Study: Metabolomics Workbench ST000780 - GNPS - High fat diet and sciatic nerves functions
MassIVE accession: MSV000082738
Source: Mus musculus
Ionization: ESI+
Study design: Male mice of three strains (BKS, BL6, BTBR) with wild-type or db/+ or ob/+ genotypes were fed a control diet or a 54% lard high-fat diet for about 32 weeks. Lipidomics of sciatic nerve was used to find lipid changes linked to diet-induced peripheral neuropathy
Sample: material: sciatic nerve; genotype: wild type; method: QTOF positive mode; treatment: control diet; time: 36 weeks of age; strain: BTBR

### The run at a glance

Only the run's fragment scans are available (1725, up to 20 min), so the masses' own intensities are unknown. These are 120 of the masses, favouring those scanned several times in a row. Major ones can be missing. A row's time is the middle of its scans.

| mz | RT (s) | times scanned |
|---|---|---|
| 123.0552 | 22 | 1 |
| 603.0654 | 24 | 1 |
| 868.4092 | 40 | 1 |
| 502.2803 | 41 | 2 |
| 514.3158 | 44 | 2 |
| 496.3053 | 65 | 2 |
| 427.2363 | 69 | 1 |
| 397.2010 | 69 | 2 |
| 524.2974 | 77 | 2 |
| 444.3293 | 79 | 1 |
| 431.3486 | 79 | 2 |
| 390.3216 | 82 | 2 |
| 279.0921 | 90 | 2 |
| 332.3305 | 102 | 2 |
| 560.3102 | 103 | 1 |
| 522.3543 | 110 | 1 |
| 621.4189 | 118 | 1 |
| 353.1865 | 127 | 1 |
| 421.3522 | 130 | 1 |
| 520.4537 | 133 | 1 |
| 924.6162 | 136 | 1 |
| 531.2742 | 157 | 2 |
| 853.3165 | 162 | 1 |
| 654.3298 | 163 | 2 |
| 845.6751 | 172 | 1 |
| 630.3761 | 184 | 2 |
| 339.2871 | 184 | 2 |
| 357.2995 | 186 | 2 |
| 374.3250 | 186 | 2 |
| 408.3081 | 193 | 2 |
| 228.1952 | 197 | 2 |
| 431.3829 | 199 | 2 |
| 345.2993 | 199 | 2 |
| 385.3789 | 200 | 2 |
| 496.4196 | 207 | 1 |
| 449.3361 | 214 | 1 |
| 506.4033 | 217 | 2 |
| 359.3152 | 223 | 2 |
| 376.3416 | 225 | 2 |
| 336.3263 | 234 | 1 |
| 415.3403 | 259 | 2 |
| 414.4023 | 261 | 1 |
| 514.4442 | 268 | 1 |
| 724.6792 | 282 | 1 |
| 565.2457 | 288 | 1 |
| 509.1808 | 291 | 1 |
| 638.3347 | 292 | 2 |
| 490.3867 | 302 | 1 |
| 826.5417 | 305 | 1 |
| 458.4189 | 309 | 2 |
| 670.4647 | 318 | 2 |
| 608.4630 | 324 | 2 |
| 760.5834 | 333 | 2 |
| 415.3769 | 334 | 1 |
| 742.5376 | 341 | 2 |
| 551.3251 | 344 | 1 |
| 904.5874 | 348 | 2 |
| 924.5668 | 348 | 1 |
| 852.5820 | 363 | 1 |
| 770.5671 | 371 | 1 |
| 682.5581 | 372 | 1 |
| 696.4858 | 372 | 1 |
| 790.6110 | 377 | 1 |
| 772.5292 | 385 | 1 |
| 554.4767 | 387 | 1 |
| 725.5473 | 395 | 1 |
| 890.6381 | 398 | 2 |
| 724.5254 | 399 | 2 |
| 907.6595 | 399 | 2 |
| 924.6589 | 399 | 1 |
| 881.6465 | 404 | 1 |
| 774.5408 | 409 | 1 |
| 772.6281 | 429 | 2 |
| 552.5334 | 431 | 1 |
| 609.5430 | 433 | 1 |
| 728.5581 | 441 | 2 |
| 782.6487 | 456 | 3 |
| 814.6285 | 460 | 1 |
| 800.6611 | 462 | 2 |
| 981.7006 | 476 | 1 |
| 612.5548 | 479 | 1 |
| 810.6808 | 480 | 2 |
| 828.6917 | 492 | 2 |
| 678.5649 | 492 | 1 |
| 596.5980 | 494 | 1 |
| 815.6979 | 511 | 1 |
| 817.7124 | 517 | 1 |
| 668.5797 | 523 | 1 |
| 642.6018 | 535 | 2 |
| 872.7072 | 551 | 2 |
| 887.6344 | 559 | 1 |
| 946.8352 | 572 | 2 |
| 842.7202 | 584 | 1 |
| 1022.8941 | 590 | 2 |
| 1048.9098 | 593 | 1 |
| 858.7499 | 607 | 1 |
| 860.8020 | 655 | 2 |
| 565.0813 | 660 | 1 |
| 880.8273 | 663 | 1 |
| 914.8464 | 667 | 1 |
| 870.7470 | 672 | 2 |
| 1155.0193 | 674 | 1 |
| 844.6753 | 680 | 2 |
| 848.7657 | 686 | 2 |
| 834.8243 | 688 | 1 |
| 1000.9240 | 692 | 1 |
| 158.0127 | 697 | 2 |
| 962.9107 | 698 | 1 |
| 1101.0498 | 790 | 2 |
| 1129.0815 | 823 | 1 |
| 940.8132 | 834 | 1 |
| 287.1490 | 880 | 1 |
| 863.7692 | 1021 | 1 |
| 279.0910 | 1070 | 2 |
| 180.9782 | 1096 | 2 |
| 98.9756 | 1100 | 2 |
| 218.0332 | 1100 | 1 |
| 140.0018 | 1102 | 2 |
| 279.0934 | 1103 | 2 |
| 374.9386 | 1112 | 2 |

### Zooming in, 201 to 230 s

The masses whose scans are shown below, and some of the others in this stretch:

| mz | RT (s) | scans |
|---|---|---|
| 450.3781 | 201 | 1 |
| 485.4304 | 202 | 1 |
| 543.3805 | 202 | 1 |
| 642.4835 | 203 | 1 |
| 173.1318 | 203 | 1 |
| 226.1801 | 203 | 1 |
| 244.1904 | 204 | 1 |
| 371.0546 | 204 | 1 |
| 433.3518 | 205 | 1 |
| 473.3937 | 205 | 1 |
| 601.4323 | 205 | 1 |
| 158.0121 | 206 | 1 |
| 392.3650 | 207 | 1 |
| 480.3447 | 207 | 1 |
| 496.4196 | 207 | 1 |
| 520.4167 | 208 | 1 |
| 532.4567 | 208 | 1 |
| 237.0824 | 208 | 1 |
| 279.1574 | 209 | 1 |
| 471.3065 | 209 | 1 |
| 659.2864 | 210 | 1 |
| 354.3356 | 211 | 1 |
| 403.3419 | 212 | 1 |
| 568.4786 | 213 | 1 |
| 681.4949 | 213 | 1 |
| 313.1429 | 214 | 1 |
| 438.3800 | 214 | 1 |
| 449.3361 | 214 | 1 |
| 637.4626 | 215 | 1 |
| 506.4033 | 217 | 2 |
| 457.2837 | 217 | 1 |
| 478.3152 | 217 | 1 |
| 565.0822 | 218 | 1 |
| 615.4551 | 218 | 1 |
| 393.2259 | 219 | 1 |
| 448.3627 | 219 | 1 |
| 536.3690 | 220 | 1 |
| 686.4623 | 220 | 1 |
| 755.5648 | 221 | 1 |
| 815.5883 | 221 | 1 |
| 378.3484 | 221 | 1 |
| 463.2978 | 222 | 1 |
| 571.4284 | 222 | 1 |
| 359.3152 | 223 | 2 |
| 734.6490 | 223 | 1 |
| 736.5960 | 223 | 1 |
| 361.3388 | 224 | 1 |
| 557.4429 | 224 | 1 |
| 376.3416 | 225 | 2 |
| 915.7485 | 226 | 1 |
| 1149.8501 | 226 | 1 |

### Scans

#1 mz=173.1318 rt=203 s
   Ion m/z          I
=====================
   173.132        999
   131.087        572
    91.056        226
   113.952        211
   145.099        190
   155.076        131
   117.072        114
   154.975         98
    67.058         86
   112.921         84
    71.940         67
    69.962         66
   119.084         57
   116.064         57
Best ion formula, uncertain: C13H17+. A better scan would help confirm this.

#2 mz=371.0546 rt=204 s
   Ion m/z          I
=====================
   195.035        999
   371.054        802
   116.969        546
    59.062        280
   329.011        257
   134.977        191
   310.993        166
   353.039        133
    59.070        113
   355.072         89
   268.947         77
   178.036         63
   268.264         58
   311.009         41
Best ion formula, uncertain: C22H11O6+. Possibly formed in the source. Some main peaks are unassigned, so the spectrum may be mixed.

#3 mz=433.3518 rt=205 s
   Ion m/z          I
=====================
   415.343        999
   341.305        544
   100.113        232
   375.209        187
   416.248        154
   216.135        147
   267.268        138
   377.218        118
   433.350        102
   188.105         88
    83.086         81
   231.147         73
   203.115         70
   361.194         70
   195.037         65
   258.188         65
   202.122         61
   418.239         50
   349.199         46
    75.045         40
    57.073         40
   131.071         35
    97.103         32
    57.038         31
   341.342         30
Tentatively 3-(2,3-Dihydroxypropoxy)-2-hydroxypropyl stearate, CCCCCCCCCCCCCCCCCC(=O)OCC(O)COCC(O)CO or a related isomer (C24H48O6, [M+H]+). Estimated probability 0.55. Class: Glycerolipids.

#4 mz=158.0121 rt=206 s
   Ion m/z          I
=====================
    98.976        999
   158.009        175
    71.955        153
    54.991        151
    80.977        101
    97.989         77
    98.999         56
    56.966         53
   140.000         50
Likely inorganic or metal-containing ion. Estimated probability 0.80.

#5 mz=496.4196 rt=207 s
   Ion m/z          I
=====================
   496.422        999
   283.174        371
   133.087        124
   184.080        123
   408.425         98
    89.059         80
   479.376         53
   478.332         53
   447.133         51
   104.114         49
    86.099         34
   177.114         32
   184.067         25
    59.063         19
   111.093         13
The ion is C26H58NO7+. Estimated probability 0.91. Class: Organooxygen compounds. A better scan would help confirm this.

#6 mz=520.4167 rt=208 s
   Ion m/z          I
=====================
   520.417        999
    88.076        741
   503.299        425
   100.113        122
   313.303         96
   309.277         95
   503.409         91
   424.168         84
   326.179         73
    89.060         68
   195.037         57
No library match. No formula scored well. Small ions: 89.060 C4H9O2+, 88.076 C4H10NO+.

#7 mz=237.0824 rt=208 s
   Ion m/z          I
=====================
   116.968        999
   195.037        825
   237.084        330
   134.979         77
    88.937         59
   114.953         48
Likely inorganic or metal-containing ion. Estimated probability 0.93.

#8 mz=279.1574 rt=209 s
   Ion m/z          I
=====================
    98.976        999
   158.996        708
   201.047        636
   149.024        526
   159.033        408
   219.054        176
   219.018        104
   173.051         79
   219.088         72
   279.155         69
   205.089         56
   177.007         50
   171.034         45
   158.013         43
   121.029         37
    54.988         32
Reads as calcium adduct ion (CaC10H27N2O4+). Estimated probability 0.73.

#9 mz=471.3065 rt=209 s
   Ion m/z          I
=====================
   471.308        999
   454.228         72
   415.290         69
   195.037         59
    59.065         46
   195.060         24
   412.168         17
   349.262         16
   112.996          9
Elutes with scan 3, and together they fit one molecule, C24H48O6, as [M+H]+ there and [M+K]+ here. That would make the ion C24H48KO6+.

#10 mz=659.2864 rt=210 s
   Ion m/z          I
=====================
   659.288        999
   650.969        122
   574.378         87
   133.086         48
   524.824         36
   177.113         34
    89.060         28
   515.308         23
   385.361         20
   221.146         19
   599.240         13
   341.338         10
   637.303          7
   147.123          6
Best ion formula, uncertain: C33H50NaO8P2+. This ion alone may not settle the call.

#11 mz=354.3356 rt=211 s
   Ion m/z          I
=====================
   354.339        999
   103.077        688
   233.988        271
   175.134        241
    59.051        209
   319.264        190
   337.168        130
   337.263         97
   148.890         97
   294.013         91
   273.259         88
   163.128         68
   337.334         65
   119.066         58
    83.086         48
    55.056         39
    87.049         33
Best ion formula, uncertain: C22H44NO2+. The call may need more than this one scan.

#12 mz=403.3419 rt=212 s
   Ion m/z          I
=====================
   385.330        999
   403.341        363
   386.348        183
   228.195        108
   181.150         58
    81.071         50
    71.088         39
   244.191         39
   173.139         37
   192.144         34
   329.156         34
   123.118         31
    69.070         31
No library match. Formula candidates: C23H47O5+ 0.62; C24H43N4O+ 0.36. Top candidate: [M+H]+ of C23H46O5. Small ions: 81.071 C6H9+.

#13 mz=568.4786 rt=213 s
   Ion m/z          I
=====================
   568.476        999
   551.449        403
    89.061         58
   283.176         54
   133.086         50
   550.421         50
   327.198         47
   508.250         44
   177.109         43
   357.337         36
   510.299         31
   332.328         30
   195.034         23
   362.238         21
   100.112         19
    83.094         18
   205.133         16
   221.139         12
Tentatively CCCCCCCCCCCCCCCCOCCOCCOCCOCCOCCOCCOCCO or a related isomer (C30H62O8, [M+NH4]+). A better scan would help confirm this. Estimated probability 0.64.

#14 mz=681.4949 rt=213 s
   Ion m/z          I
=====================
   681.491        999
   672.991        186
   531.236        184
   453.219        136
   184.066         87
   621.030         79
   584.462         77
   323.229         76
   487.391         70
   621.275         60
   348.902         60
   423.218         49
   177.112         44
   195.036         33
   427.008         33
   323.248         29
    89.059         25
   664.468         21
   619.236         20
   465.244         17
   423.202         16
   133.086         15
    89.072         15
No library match. No formula scored well. Neutral losses: NH3 to 664.468. Small ions: 89.072 C3H9N2O+, 89.059 C4H9O2+.

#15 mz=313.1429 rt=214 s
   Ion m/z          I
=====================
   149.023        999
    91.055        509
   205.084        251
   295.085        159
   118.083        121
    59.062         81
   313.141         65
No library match. No formula scored well. Small ions: 91.055 C7H7+, 59.062 C2H7N2+. Often a marker: 91.055 (benzyl or tropylium); isomers are possible.

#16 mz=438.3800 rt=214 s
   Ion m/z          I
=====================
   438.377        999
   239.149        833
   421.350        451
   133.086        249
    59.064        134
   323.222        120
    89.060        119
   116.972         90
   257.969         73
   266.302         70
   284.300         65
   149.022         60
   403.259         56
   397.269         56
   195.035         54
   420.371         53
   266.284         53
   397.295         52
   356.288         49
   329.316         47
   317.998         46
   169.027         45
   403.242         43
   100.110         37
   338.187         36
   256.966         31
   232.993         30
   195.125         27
Likely formula C23H48O6 ([M+NH4]+, ion C23H52NO6+). Estimated probability 0.90. Class: Organooxygen compounds. A better scan would help confirm this.
Structure candidates for C23H48O6 [M+NH4]+, most likely first:
  2-[2-[2-[2-(2-tridecoxyethoxy)ethoxy]ethoxy]ethoxy]ethanol, CCCCCCCCCCCCCOCCOCCOCCOCCOCCO: 34%
  none of these: 66%

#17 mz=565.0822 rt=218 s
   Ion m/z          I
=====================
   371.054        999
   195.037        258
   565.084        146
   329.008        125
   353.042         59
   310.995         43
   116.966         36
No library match. Formula candidates: C16H27N2O16P2+ 0.31.

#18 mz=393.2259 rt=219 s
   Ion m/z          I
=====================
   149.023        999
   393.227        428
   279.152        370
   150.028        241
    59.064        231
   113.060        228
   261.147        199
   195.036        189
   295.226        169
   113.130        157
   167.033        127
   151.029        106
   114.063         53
Best ion formula, uncertain: C22H33O6+. Estimated probability 0.58.

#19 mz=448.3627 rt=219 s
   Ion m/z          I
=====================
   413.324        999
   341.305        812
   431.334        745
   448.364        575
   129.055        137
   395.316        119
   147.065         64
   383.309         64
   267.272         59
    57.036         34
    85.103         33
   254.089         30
Best ion formula, uncertain: C24H50NO6+.

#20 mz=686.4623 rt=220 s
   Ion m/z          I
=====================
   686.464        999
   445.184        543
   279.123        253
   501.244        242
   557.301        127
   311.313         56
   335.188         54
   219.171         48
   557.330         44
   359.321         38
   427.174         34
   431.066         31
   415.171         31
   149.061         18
Likely formula C40H60O8 ([M+NH4]+, ion C40H64NO8+). Estimated probability 0.75.
Structure candidates for C40H60O8 [M+NH4]+, most likely first:
  CC(C)(C)c1cc(CCC(=O)OCC2(COC(=O)CCc3cc(C(C)(C)C)c(O)c(C(C)(C)C)c3)COCOC2)cc(C(C)(C)C)c1O (in silico): 17%
  none of these: 83%

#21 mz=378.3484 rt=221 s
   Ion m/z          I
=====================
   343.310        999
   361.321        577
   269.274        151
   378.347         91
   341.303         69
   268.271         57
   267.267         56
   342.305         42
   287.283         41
Best ion formula, uncertain: C21H46NO4+. What was isolated is the M+2 isotope of that ion. Estimated probability 0.71.

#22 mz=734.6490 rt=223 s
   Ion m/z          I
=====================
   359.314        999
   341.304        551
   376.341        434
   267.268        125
A weak lead: MG 18:0, C21H42O4, [2M+NH4]+. This ion alone may not settle the call. Estimated probability 0.53.

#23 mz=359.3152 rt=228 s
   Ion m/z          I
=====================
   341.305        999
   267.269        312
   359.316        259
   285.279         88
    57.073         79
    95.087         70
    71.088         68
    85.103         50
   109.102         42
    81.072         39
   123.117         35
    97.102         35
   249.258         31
Elutes with scan 22, and the two masses fit one molecule, C21H42O4, as [2M+NH4]+ there and [M+H]+ here. [M+H]+ of C21H42O4. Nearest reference: MG 18:0; the fit is partial.

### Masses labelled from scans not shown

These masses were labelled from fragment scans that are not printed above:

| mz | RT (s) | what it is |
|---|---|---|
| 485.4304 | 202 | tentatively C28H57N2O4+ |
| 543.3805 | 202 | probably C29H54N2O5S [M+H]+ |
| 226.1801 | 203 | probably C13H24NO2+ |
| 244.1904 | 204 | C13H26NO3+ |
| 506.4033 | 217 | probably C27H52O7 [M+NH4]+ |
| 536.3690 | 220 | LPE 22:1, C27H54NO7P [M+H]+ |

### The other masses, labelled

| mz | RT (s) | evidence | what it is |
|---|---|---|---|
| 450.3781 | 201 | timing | probably [M+NH4]+ of the molecule that gives 433.3518 (C24H48O6), usually a lab contaminant |
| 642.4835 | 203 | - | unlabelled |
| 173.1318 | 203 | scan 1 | tentatively C13H17+ |
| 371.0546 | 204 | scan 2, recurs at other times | tentatively C22H11O6+ (the spectrum may be mixed) (perhaps background, or a peak's tail) |
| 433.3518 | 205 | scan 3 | tentatively 3-(2,3-Dihydroxypropoxy)-2-hydroxypropyl stearate or an isomer, C24H48O6 [M+H]+, usually a lab contaminant |
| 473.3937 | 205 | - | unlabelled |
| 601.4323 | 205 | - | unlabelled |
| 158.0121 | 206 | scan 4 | probably an inorganic or metal-containing ion |
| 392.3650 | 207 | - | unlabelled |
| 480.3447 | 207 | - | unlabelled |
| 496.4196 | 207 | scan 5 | probably C26H58NO7+ |
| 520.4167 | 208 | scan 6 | unlabelled |
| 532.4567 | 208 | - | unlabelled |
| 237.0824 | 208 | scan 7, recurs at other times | probably an inorganic or metal-containing ion (perhaps background, or a peak's tail) |
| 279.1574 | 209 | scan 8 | probably a calcium adduct ion |
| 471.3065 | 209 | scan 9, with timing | probably [M+K]+ of the molecule that gives 433.3518 (C24H48O6), usually a lab contaminant |
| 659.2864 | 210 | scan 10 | tentatively C33H50NaO8P2+ |
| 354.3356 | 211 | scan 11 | tentatively C22H44NO2+ |
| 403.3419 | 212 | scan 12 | unlabelled |
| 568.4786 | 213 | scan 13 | tentatively CCCCCCCCCCCCCCCCOCCOCCOCCOCCOCCOCCOCCO or an isomer, C30H62O8 [M+NH4]+, usually a lab contaminant |
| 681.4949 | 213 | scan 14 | unlabelled |
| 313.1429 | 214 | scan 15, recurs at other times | unlabelled (perhaps background, or a peak's tail) |
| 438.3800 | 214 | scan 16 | probably C23H48O6 [M+NH4]+ |
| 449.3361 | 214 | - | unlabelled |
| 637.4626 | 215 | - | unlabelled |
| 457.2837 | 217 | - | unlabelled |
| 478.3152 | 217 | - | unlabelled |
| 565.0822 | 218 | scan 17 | unlabelled |
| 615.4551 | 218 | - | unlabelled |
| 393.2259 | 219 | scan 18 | tentatively C22H33O6+ |
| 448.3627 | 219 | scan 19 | tentatively C24H50NO6+ |
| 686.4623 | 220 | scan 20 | probably C40H60O8 [M+NH4]+ |
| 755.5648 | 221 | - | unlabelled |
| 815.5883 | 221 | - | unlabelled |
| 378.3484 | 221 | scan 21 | perhaps an isotope peak of C21H46NO4+ |
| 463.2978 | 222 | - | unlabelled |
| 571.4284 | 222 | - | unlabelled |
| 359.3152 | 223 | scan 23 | tentatively MG 18:0 or an isomer, C21H42O4 [M+H]+ |
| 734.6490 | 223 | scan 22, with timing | probably [2M+NH4]+ of the molecule that gives 359.3152 (tentatively MG 18:0 or an isomer) |
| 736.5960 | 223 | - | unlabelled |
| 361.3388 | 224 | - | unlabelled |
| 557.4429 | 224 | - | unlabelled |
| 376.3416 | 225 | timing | probably [M+NH4]+ of the molecule that gives 359.3152 (tentatively MG 18:0 or an isomer) |
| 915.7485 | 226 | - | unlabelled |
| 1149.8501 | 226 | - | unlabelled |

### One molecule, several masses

- At 205 s, 3 masses probably come from one molecule, tentatively 3-(2,3-Dihydroxypropoxy)-2-hydroxypropyl stearate or an isomer (C24H48O6), usually a lab contaminant: 433.3518 [M+H]+, 450.3781 [M+NH4]+ and 471.3065 [M+K]+.
- At 223 s, 3 masses probably come from one molecule, tentatively MG 18:0 or an isomer (C21H42O4): 359.3152 [M+H]+, 376.3416 [M+NH4]+ and 734.6490 [2M+NH4]+.